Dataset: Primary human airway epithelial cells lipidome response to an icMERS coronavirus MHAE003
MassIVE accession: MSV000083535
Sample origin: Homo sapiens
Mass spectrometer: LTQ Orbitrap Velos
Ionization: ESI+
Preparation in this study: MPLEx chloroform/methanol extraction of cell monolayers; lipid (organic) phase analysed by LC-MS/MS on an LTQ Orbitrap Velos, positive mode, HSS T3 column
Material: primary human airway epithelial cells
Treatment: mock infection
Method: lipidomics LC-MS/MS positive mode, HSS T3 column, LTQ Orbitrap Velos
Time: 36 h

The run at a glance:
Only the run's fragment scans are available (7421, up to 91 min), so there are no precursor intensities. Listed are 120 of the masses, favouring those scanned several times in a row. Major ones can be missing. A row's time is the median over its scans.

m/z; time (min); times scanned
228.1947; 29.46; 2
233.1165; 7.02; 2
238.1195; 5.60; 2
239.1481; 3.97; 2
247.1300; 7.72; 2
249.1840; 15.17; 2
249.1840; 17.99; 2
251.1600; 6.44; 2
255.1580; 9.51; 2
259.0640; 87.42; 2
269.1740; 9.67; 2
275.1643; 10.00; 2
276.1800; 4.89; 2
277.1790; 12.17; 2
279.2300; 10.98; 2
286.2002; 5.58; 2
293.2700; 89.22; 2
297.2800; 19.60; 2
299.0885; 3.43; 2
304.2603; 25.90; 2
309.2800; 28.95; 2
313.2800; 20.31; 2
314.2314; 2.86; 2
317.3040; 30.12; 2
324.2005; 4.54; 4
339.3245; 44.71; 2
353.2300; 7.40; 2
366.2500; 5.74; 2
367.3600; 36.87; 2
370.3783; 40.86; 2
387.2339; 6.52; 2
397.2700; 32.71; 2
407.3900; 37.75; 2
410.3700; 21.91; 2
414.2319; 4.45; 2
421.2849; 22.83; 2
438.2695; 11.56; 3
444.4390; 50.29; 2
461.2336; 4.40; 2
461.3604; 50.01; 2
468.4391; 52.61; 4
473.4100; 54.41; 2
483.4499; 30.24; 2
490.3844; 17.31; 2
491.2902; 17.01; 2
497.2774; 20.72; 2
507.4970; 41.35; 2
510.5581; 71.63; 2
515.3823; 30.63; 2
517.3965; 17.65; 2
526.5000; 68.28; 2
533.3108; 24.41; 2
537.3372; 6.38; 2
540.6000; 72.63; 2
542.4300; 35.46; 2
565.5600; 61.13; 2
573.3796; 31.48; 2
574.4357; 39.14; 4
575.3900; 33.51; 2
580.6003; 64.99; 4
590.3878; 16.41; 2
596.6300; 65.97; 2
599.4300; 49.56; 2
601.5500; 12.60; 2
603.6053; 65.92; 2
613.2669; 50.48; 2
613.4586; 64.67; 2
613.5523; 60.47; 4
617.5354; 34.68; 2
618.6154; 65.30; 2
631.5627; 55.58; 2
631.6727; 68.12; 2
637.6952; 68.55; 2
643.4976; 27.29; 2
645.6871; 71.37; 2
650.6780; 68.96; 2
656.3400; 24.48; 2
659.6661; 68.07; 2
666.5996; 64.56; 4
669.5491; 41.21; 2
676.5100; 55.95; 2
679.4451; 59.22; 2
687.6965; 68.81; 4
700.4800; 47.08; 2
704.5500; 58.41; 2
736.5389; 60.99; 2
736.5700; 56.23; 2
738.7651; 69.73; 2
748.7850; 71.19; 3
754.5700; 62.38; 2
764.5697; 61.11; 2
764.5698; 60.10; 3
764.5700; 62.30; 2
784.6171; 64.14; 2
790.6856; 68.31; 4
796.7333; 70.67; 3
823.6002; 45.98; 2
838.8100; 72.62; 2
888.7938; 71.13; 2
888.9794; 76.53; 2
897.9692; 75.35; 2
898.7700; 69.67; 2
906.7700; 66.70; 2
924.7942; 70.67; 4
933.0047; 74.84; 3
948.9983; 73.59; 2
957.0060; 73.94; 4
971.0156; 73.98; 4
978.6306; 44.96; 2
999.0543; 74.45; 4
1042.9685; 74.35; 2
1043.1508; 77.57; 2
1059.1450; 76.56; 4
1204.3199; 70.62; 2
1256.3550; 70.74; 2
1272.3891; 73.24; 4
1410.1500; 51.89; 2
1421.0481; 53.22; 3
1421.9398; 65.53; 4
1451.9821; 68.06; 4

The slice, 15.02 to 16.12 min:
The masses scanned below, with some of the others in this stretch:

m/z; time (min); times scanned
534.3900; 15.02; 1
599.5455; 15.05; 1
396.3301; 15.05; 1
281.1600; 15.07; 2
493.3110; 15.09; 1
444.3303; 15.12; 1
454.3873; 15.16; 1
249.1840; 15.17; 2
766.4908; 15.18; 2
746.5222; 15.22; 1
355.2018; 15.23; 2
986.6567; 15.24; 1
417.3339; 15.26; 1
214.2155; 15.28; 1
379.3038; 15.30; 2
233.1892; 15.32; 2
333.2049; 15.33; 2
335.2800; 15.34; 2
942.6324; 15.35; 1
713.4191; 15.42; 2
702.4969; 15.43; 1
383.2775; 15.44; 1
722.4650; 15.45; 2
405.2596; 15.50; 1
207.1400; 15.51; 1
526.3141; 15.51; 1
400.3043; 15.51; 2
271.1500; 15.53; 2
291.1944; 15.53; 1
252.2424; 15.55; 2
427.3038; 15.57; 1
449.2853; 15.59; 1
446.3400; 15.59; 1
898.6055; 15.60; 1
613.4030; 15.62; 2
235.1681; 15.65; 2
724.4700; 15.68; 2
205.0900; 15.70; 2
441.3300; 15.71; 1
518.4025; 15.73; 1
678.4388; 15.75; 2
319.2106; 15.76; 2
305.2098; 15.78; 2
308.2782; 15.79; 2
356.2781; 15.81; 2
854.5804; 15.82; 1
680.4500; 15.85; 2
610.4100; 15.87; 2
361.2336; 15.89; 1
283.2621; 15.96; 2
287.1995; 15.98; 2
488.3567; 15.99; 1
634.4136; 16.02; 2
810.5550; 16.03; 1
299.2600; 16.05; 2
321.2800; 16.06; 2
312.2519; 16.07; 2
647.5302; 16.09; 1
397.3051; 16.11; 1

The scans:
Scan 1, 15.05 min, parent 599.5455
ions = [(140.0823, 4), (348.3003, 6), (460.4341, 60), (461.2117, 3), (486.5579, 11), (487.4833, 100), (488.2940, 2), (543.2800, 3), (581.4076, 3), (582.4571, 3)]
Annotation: Ion C35H67N8+, likely [M+H]+ of C35H66N8; structure open. A better scan would help confirm this. Estimated probability 0.70.
Ranked candidates for C35H66N8 [M+H]+: 18% CC(C)(C)CC(C)(C)Nc1nc2nc(n1)N(C1CC(C)(C)NC(C)(C)C1)CCCCCCN2C1CC(C)(C)NC(C)(C)C1 | 4% Cc1nc(NC2CCCCC2)nc(N(CCCCCCN(C)C2CC(C)(C)NC(C)(C)C2)C2CC(C)(C)NC(C)(C)C2)n1 | 78% other
Peak assignments: 487.4833 C32H61N3+• | 460.4341 C28H54N5+

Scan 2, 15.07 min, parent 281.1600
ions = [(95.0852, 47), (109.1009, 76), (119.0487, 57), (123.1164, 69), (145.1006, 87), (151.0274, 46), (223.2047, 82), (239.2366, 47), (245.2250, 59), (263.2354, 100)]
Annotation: Small ions: 145.1006 C11H13+, 123.1164 C9H15+. No confident formula. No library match.

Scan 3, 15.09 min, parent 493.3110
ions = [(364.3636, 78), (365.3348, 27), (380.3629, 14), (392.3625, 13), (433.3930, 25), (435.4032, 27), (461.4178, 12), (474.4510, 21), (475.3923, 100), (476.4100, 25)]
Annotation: The ion is C26H46NaO7+. This ion alone may not settle the call.

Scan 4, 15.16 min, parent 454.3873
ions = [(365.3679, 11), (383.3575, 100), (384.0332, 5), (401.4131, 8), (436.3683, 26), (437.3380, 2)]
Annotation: Best ion formula, uncertain: C27H52NO4+. A better scan would help confirm this.

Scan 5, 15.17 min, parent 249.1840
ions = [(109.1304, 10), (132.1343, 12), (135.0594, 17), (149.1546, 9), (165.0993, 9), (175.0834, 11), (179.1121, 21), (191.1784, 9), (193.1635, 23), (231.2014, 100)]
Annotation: The ion is C16H25O2+. A better scan would help confirm this. Some main peaks are unassigned, so the spectrum may be mixed.

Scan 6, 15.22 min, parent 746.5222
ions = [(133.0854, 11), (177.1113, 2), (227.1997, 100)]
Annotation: Tentatively CCCCCCCCCCCC(=O)OCCOCCOCCOCCOCCOCCOCCOCCOCCOCCOCCOCCO or a related isomer (C36H72O14, [M+NH4]+). Estimated probability 0.51. Likely class: Fatty Acyls.
Peak assignments: 227.1997 C14H27O2+ | 133.0854 C6H13O3+

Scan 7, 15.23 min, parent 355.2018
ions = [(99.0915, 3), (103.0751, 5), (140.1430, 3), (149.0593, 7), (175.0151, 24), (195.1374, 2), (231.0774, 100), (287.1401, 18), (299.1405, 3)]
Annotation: Best ion formula, uncertain: C19H32O4P+. Estimated probability 0.61.
Peak assignments: 287.1401 C14H24O4P+ (loss of C5H8) | 231.0774 C10H16O4P+ | 175.0151 C6H8O4P+

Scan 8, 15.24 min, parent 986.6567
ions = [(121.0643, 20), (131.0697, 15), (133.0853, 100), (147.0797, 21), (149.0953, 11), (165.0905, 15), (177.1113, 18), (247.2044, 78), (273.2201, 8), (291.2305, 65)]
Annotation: [M+NH4]+ of C49H92O18; best candidate, uncertain: CCCCCCCCCc1ccc(OCCOCCOCCOCCOCCOCCOCCOCCOCCOCCOCCOCCOCCOCCOCCOCCOCCO)cc1. Estimated probability 0.60.
Ranked candidates for C49H92O18 [M+NH4]+: 60% CCCCCCCCCc1ccc(OCCOCCOCCOCCOCCOCCOCCOCCOCCOCCOCCOCCOCCOCCOCCOCCOCCO)cc1 | 40% other
Peak assignments: 291.2305 C19H31O2+ | 273.2201 C19H29O+ | 247.2044 C17H27O+ | 177.1113 C8H17O4+ | 165.0905 C10H13O2+ | 149.0953 C10H13O+ | 147.0797 C10H11O+ | 133.0853 C6H13O3+ | 131.0697 C6H11O3+ | 121.0643 C8H9O+

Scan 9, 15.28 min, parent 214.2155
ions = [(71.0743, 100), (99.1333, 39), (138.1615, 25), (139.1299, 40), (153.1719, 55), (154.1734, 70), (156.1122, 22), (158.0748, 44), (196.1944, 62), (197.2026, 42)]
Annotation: Best ion formula, uncertain: C13H28NO+. Some main peaks are unassigned, so the spectrum may be mixed.

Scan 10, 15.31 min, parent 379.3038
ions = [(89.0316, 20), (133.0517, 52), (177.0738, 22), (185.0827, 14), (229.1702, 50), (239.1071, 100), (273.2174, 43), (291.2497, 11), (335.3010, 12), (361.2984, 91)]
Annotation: The ion is C20H43O6+. A better scan would help confirm this. Some main peaks are unassigned, so the spectrum may be mixed.

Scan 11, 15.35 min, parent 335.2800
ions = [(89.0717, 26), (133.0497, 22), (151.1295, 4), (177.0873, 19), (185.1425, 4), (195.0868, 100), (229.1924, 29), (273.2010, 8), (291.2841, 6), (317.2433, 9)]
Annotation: Best ion formula, uncertain: C18H39O5+. A better scan would help confirm this. Some main peaks are unassigned, so the spectrum may be mixed.

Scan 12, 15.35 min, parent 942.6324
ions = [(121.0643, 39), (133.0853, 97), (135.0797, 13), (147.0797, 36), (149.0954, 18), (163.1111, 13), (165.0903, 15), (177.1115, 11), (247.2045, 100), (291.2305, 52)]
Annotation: Tentatively CCCCCCCCCc1ccc(OCCOCCOCCOCCOCCOCCOCCOCCOCCOCCOCCOCCOCCOCCOCCOCCO)cc1 or a related isomer (C47H88O17, [M+NH4]+). Estimated probability 0.51.
Ranked candidates for C47H88O17 [M+NH4]+: 19% CCCCCCCCCc1ccc(OCCOCCOCCOCCOCCOCCOCCOCCOCCOCCOCCOCCOCCOCCOCCOCCO)cc1 | 5% CCCCCC(C)(CC)c1ccc(OCCOCCOCCOCCOCCOCCOCCOCCOCCOCCOCCOCCOCCOCCOCCOCCO)cc1 | 4% CCCCCCC(C)(C)c1ccc(OCCOCCOCCOCCOCCOCCOCCOCCOCCOCCOCCOCCOCCOCCOCCOCCO)cc1 | 3% CCCC(C)(CC(C)C)c1ccc(OCCOCCOCCOCCOCCOCCOCCOCCOCCOCCOCCOCCOCCOCCOCCOCCO)cc1 | 69% other
Peak assignments: 291.2305 C19H31O2+ | 247.2045 C17H27O+ | 177.1115 C8H17O4+ | 165.0903 C10H13O2+ | 163.1111 C11H15O+ | 149.0954 C10H13O+ | 147.0797 C10H11O+ | 135.0797 C9H11O+ | 133.0853 C6H13O3+ | 121.0643 C8H9O+

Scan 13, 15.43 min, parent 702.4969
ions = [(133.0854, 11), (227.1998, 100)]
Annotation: Likely CCCCCCCCCCCC(=O)OCCOCCOCCOCCOCCOCCOCCOCCOCCOCCOCCO or a close isomer (C34H68O13, [M+NH4]+). Estimated probability 0.75. Likely class: Fatty Acyls.
Peak assignments: 227.1998 C14H27O2+ | 133.0854 C6H13O3+

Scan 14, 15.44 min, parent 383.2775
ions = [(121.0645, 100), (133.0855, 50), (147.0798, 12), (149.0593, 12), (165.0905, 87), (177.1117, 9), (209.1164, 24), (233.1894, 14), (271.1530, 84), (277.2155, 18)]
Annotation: Likely Triton X-45(n=4), CC(C)(C)CC(C)(C)c1ccc(OCCOCCOCCOCCO)cc1 (C22H38O5, [M+H]+). Estimated probability 0.75.
Ranked candidates for C22H38O5 [M+H]+: 75% Triton X-45(n=4), CC(C)(C)CC(C)(C)c1ccc(OCCOCCOCCOCCO)cc1 | 25% other
Peak assignments: 277.2155 C18H29O2+ (*CCOCCOc1ccc(C(C)(C)CC(C)(C)C)cc1) | 271.1530 C14H23O5+ (*c1ccc(OCCOCCOCCOCCO)cc1) | 233.1894 C16H25O+ (*CCOc1ccc(C(C)(C)CC(C)(C)C)cc1) | 209.1164 C12H17O3+ | 165.0905 C10H13O2+ | 149.0593 C9H9O2+ | 147.0798 C10H11O+ | 121.0645 C8H9O+

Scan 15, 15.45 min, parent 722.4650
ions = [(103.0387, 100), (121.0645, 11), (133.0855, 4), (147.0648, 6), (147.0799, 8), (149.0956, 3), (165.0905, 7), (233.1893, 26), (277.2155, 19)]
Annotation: [M+NH4]+ of C36H64O13; best candidate, uncertain: CC(C)(C)CC(C)(C)c1ccc(OCCOCCOCCOCCOCCOCCOCCOCCOCCOCCOCC(=O)O)cc1. Estimated probability 0.54.
Ranked candidates for C36H64O13 [M+NH4]+: 54% CC(C)(C)CC(C)(C)c1ccc(OCCOCCOCCOCCOCCOCCOCCOCCOCCOCCOCC(=O)O)cc1 | 14% CCCCCCCCc1ccc(OCCOCCOCCOCCOCCOCCOCCOCCOCCOCCOCC(=O)O)cc1 | 32% other
Peak assignments: 277.2155 C18H29O2+ | 233.1893 C16H25O+ | 165.0905 C10H13O2+ | 147.0799 C10H11O+ | 147.0648 C6H11O4+ | 121.0645 C8H9O+ | 103.0387 C4H7O3+

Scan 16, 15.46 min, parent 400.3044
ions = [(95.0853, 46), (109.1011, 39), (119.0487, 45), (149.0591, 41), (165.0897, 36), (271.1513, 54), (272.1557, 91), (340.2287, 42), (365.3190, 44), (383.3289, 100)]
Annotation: Elutes with scan 14, and the two masses fit one molecule, C22H38O5, as [M+H]+ there and [M+NH4]+ here. That would make the ion C22H42NO5+.
Peak assignments: 271.1513 C14H23O5+ | 165.0897 C10H13O2+ | 149.0591 C9H9O2+ | 119.0487 C8H7O+ | 109.1011 C8H13+ | 95.0853 C7H11+

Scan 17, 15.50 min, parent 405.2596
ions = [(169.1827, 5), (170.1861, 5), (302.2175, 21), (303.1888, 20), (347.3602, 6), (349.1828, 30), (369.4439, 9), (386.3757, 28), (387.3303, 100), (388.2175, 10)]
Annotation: Appears at about the same time as scan 14, and together they fit one molecule, C22H38O5, as [M+H]+ there and [M+Na]+ here. So this ion is probably C22H38NaO5+.

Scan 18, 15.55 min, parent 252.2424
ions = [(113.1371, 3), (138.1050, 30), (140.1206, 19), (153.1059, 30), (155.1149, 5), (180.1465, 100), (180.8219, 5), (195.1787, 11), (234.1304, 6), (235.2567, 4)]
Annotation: The ion is C15H30N3+. A better scan would help confirm this. Some main peaks are unassigned, so the spectrum may be mixed.

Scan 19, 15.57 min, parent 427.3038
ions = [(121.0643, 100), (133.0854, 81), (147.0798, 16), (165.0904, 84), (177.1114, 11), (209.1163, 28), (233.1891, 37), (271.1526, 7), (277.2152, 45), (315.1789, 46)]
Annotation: [M+H]+ of C24H42O6; best candidate, uncertain: CC(C)(C)CC(C)(C)c1ccc(OCCOCCOCCOCCOCCO)cc1. Estimated probability 0.69. Likely class: Benzene and substituted derivatives.
Ranked candidates for C24H42O6 [M+H]+: 69% CC(C)(C)CC(C)(C)c1ccc(OCCOCCOCCOCCOCCO)cc1 | 4% CCCCCC(C)(C)c1ccc(OCCOCCOCCOCCOCCO)cc1 | 27% other
Peak assignments: 315.1789 C16H27O6+ | 277.2152 C18H29O2+ | 271.1526 C14H23O5+ | 233.1891 C16H25O+ | 209.1163 C12H17O3+ | 165.0904 C10H13O2+ | 147.0798 C10H11O+ | 121.0643 C8H9O+

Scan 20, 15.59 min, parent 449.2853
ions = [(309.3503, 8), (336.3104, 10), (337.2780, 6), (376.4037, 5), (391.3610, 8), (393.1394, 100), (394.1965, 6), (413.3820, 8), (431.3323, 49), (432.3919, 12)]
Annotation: Appears at about the same time as scan 19, and the two masses fit one molecule, C24H42O6, as [M+H]+ there and [M+Na]+ here. That would make the ion C24H42NaO6+.

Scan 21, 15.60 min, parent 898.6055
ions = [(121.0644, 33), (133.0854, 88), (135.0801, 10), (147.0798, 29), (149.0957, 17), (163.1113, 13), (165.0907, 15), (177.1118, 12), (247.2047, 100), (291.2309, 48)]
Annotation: Tentatively CCCCCCCCCc1ccc(OCCOCCOCCOCCOCCOCCOCCOCCOCCOCCOCCOCCOCCOCCOCCO)cc1 or a related isomer (C45H84O16, [M+NH4]+). Estimated probability 0.51.
Ranked candidates for C45H84O16 [M+NH4]+: 25% CCCCCCCCCc1ccc(OCCOCCOCCOCCOCCOCCOCCOCCOCCOCCOCCOCCOCCOCCOCCO)cc1 | 4% CCCCCC(C)(CC)c1ccc(OCCOCCOCCOCCOCCOCCOCCOCCOCCOCCOCCOCCOCCOCCOCCO)cc1 | 71% other
Peak assignments: 291.2309 C19H31O2+ | 247.2047 C17H27O+ | 177.1118 C8H17O4+ | 165.0907 C10H13O2+ | 163.1113 C11H15O+ | 149.0957 C10H13O+ | 147.0798 C10H11O+ | 135.0801 C9H11O+ | 133.0854 C6H13O3+ | 121.0644 C8H9O+

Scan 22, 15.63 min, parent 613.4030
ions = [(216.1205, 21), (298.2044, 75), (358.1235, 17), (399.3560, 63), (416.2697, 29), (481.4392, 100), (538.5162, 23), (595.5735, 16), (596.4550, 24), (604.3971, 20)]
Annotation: Best ion formula, uncertain: C32H57N2O9+. A better scan would help confirm this.

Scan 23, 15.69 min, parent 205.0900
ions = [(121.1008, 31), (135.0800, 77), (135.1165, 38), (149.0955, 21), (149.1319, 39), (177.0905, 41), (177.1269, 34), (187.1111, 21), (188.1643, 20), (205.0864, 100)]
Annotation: No confident formula. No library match.

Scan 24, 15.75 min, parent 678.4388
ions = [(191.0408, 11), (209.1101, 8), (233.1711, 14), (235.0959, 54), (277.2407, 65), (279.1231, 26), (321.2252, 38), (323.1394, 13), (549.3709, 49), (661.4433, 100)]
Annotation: The ion is C34H64NO12+. A better scan would help confirm this. Estimated probability 0.97.
Peak assignments: 321.2252 C16H33O6+ | 279.1231 C15H19O5+ | 277.2407 C18H31NO+• | 235.0959 C13H15O4+

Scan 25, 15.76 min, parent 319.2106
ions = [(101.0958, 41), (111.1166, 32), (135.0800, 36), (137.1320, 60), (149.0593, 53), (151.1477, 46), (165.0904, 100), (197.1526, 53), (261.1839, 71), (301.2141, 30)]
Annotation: Small ions: 151.1477 C11H19+, 137.1320 C10H17+, 111.1166 C8H15+. Candidate ion formulas, none certain: C17H27N4O2+ 0.13. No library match.

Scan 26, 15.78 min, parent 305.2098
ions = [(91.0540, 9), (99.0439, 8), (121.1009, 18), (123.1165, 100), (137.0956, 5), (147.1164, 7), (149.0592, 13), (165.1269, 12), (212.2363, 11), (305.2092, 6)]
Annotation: The ion is C19H29O3+. Estimated probability 0.98.
Peak assignments: 305.2092 precursor | 165.1269 C11H17O+ | 149.0592 C9H9O2+ | 147.1164 C11H15+ | 137.0956 C9H13O+ | 123.1165 C9H15+ | 121.1009 C9H13+ | 99.0439 C5H7O2+ | 91.0540 C7H7+

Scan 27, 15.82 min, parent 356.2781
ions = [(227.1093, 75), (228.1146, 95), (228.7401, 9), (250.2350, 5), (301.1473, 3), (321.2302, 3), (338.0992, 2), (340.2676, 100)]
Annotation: Best ion formula, uncertain: C20H38NO4+. A better scan would help confirm this. Some main peaks are unassigned, so the spectrum may be mixed.

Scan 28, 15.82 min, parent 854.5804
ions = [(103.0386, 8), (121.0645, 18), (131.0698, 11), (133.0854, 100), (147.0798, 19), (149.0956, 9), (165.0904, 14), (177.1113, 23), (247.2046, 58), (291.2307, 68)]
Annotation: Tentatively CCCCCCCCCc1ccc(OCCOCCOCCOCCOCCOCCOCCOCCOCCOCCOCCOCCOCCOCCO)cc1 or a related isomer (C43H80O15, [M+NH4]+). Estimated probability 0.52. Likely class: Phenol ethers.
Ranked candidates for C43H80O15 [M+NH4]+: 23% CCCCCCCCCc1ccc(OCCOCCOCCOCCOCCOCCOCCOCCOCCOCCOCCOCCOCCOCCO)cc1 | 4% CCC(C)CCC(CC)c1ccc(OCCOCCOCCOCCOCCOCCOCCOCCOCCOCCOCCOCCOCCOCCO)cc1 | 3% CCCCCCC(C)(C)c1ccc(OCCOCCOCCOCCOCCOCCOCCOCCOCCOCCOCCOCCOCCOCCO)cc1 | 70% other
Peak assignments: 291.2307 C19H31O2+ | 247.2046 C17H27O+ | 177.1113 C8H17O4+ | 165.0904 C10H13O2+ | 149.0956 C10H13O+ | 147.0798 C10H11O+ | 133.0854 C6H13O3+ | 131.0698 C6H11O3+ | 121.0645 C8H9O+ | 103.0386 C4H7O3+

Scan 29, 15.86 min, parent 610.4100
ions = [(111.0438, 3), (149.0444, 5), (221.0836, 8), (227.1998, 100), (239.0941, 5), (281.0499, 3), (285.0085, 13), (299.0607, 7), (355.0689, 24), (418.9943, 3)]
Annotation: Reads as siloxane background ion. Estimated probability 0.95.

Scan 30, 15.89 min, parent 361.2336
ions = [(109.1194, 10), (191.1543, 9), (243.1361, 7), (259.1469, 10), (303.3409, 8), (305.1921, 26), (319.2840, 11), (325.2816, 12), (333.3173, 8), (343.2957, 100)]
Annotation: Best ion formula, uncertain: C20H34NaO4+. This ion alone may not settle the call. Some main peaks are unassigned, so the spectrum may be mixed.

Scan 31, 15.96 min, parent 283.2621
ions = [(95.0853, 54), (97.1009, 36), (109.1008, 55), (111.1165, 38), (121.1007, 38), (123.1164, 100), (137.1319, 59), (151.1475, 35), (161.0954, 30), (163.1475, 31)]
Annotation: Ion C18H35O2+, likely [M+H]+ of C18H34O2; structure open. Estimated probability 0.90.
Peak assignments: 151.1475 C11H19+ | 137.1319 C10H17+ | 123.1164 C9H15+ | 121.1007 C9H13+ | 111.1165 C8H15+ | 109.1008 C8H13+ | 97.1009 C7H13+ | 95.0853 C7H11+

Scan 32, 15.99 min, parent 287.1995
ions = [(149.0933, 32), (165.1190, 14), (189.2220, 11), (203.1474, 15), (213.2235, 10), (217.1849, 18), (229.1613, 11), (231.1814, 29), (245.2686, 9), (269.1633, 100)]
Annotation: The ion is C19H27O2+. A better scan would help confirm this. Some main peaks are unassigned, so the spectrum may be mixed.

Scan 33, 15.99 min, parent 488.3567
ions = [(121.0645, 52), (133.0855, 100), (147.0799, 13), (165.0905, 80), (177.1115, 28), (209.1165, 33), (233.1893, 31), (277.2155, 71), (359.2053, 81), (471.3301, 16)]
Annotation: Likely CC(C)(C)CC(C)(C)c1ccc(OCCOCCOCCOCCOCCOCCO)cc1 (C26H46O7, [M+NH4]+). Estimated probability 0.73.
Ranked candidates for C26H46O7 [M+NH4]+: 73% CC(C)(C)CC(C)(C)c1ccc(OCCOCCOCCOCCOCCOCCO)cc1 | 27% other
Peak assignments: 471.3301 C26H47O7+ (loss of NH3) | 359.2053 C18H31O7+ (*c1ccc(OCCOCCOCCOCCOCCOCCO)cc1) | 233.1893 C16H25O+ (*CCOc1ccc(C(C)(C)CC(C)(C)C)cc1) | 209.1165 C12H17O3+ | 165.0905 C10H13O2+ | 147.0799 C10H11O+ | 121.0645 C8H9O+

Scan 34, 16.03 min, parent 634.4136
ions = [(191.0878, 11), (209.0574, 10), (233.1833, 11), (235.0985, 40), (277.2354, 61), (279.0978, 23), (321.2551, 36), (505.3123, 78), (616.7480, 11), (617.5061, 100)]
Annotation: The ion is C32H60NO11+. A better scan would help confirm this. Estimated probability 0.90.
Peak assignments: 505.3123 C29H45O7+ | 321.2551 C24H33+ | 277.2354 C15H33O4+ | 235.0985 C16H13NO+•

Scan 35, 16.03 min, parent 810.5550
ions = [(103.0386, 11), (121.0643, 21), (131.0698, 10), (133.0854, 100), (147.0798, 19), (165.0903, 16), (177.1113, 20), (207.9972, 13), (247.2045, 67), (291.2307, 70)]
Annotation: Tentatively CCCCCCCCCc1ccc(OCCOCCOCCOCCOCCOCCOCCOCCOCCOCCOCCOCCOCCO)cc1 or a related isomer (C41H76O14, [M+NH4]+). Estimated probability 0.53.
Ranked candidates for C41H76O14 [M+NH4]+: 38% CCCCCCCCCc1ccc(OCCOCCOCCOCCOCCOCCOCCOCCOCCOCCOCCOCCOCCO)cc1 | 6% CCC(C)CCC(CC)c1ccc(OCCOCCOCCOCCOCCOCCOCCOCCOCCOCCOCCOCCOCCO)cc1 | 5% CCCCCCC(C)(C)c1ccc(OCCOCCOCCOCCOCCOCCOCCOCCOCCOCCOCCOCCOCCO)cc1 | 4% CCCCCC(C)(CC)c1ccc(OCCOCCOCCOCCOCCOCCOCCOCCOCCOCCOCCOCCOCCO)cc1 | 47% other
Peak assignments: 291.2307 C19H31O2+ | 247.2045 C17H27O+ | 177.1113 C8H17O4+ | 165.0903 C10H13O2+ | 147.0798 C10H11O+ | 133.0854 C6H13O3+ | 131.0698 C6H11O3+ | 121.0643 C8H9O+ | 103.0386 C4H7O3+

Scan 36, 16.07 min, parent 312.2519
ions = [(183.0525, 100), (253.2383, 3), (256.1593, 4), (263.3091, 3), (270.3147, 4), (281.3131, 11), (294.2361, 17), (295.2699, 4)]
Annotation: Best ion formula, uncertain: C18H34NO3+. A better scan would help confirm this. Some main peaks are unassigned, so the spectrum may be mixed.

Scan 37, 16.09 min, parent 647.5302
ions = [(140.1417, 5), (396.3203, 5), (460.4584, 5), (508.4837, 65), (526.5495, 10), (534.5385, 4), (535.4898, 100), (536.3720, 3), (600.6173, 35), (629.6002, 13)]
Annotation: Reads as inorganic or metal-containing ion. A better scan would help confirm this. Estimated probability 0.78.

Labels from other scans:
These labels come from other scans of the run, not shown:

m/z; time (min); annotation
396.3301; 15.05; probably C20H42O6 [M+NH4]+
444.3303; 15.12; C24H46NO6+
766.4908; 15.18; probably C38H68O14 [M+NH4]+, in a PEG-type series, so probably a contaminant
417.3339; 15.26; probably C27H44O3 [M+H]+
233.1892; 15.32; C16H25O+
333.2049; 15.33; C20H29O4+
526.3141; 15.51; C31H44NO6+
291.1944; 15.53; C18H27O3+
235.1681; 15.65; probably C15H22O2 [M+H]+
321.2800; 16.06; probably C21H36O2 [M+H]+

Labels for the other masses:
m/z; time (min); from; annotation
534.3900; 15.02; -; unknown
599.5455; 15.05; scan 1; probably C35H66N8 [M+H]+
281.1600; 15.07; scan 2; unknown
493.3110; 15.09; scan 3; probably C26H46NaO7+
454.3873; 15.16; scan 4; tentatively C27H52NO4+
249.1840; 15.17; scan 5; probably C16H25O2+ (the spectrum may be mixed)
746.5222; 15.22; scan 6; tentatively CCCCCCCCCCCC(=O)OCCOCCOCCOCCOCCOCCOCCOCCOCCOCCOCCOCCO or an isomer, C36H72O14 [M+NH4]+, usually a lab contaminant
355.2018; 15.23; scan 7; tentatively C19H32O4P+
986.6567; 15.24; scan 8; tentatively CCCCCCCCCc1ccc(OCCOCCOCCOCCOCCOCCOCCOCCOCCOCCOCCOCCOCCOCCOCCOCCOCCO)cc1, C49H92O18 [M+NH4]+, usually a lab contaminant
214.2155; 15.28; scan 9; tentatively C13H28NO+ (the spectrum may be mixed)
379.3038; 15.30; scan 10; probably C20H43O6+ (the spectrum may be mixed)
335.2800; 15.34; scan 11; tentatively C18H39O5+ (the spectrum may be mixed)
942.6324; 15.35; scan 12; tentatively CCCCCCCCCc1ccc(OCCOCCOCCOCCOCCOCCOCCOCCOCCOCCOCCOCCOCCOCCOCCOCCO)cc1 or an isomer, C47H88O17 [M+NH4]+, usually a lab contaminant
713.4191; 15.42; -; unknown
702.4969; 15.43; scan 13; likely CCCCCCCCCCCC(=O)OCCOCCOCCOCCOCCOCCOCCOCCOCCOCCOCCO or an isomer, C34H68O13 [M+NH4]+, usually a lab contaminant
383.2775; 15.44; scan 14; likely Triton X-45(n=4), C22H38O5 [M+H]+, usually a lab contaminant
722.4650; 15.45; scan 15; tentatively CC(C)(C)CC(C)(C)c1ccc(OCCOCCOCCOCCOCCOCCOCCOCCOCCOCCOCC(=O)O)cc1, C36H64O13 [M+NH4]+, usually a lab contaminant
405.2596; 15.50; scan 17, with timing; probably [M+Na]+ of the molecule that gives 383.2775 (likely Triton X-45(n=4)), usually a lab contaminant
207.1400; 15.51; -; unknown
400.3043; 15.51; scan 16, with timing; probably [M+NH4]+ of the molecule that gives 383.2775 (likely Triton X-45(n=4)), usually a lab contaminant
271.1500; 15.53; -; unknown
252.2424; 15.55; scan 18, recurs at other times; probably C15H30N3+ (the spectrum may be mixed) (perhaps background, or a peak's tail)
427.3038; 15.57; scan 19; tentatively CC(C)(C)CC(C)(C)c1ccc(OCCOCCOCCOCCOCCO)cc1, C24H42O6 [M+H]+, usually a lab contaminant
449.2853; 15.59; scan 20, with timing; probably [M+Na]+ of the molecule that gives 427.3038 (tentatively CC(C)(C)CC(C)(C)c1ccc(OCCOCCOCCOCCOCCO)cc1), usually a lab contaminant
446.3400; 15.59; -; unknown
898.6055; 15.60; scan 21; tentatively CCCCCCCCCc1ccc(OCCOCCOCCOCCOCCOCCOCCOCCOCCOCCOCCOCCOCCOCCOCCO)cc1 or an isomer, C45H84O16 [M+NH4]+, usually a lab contaminant
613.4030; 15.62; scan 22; tentatively C32H57N2O9+
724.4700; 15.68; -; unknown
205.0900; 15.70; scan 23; unknown
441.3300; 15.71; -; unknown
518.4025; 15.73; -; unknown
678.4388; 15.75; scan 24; probably C34H64NO12+, in a PEG-type series, so probably a contaminant
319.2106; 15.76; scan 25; unknown
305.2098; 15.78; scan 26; C19H29O3+
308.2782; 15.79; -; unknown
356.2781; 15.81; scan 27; tentatively C20H38NO4+ (the spectrum may be mixed)
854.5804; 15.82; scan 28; tentatively CCCCCCCCCc1ccc(OCCOCCOCCOCCOCCOCCOCCOCCOCCOCCOCCOCCOCCOCCO)cc1 or an isomer, C43H80O15 [M+NH4]+, usually a lab contaminant
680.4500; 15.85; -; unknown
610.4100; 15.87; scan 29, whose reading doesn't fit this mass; unknown
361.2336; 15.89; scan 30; tentatively C20H34NaO4+ (the spectrum may be mixed)
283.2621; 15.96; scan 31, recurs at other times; probably C18H34O2 [M+H]+ (perhaps background, or a peak's tail)
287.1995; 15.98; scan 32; probably C19H27O2+ (the spectrum may be mixed)
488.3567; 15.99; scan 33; likely CC(C)(C)CC(C)(C)c1ccc(OCCOCCOCCOCCOCCOCCO)cc1, C26H46O7 [M+NH4]+, usually a lab contaminant
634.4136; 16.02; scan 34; probably C32H60NO11+, in a PEG-type series, so probably a contaminant
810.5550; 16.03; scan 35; tentatively CCCCCCCCCc1ccc(OCCOCCOCCOCCOCCOCCOCCOCCOCCOCCOCCOCCOCCO)cc1 or an isomer, C41H76O14 [M+NH4]+, usually a lab contaminant
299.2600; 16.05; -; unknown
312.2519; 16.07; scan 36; tentatively C18H34NO3+ (the spectrum may be mixed)
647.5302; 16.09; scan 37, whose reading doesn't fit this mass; unknown
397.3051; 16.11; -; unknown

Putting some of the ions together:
- At 15.44 min, 3 masses probably come from one molecule, likely Triton X-45(n=4) (C22H38O5), usually a lab contaminant: 383.2775 [M+H]+, 405.2596 [M+Na]+ and 400.3043 [M+NH4]+.
- At 15.57 min, 2 masses probably come from one molecule, tentatively CC(C)(C)CC(C)(C)c1ccc(OCCOCCOCCOCCOCCO)cc1 (C24H42O6), usually a lab contaminant: 427.3038 [M+H]+ and 449.2853 [M+Na]+.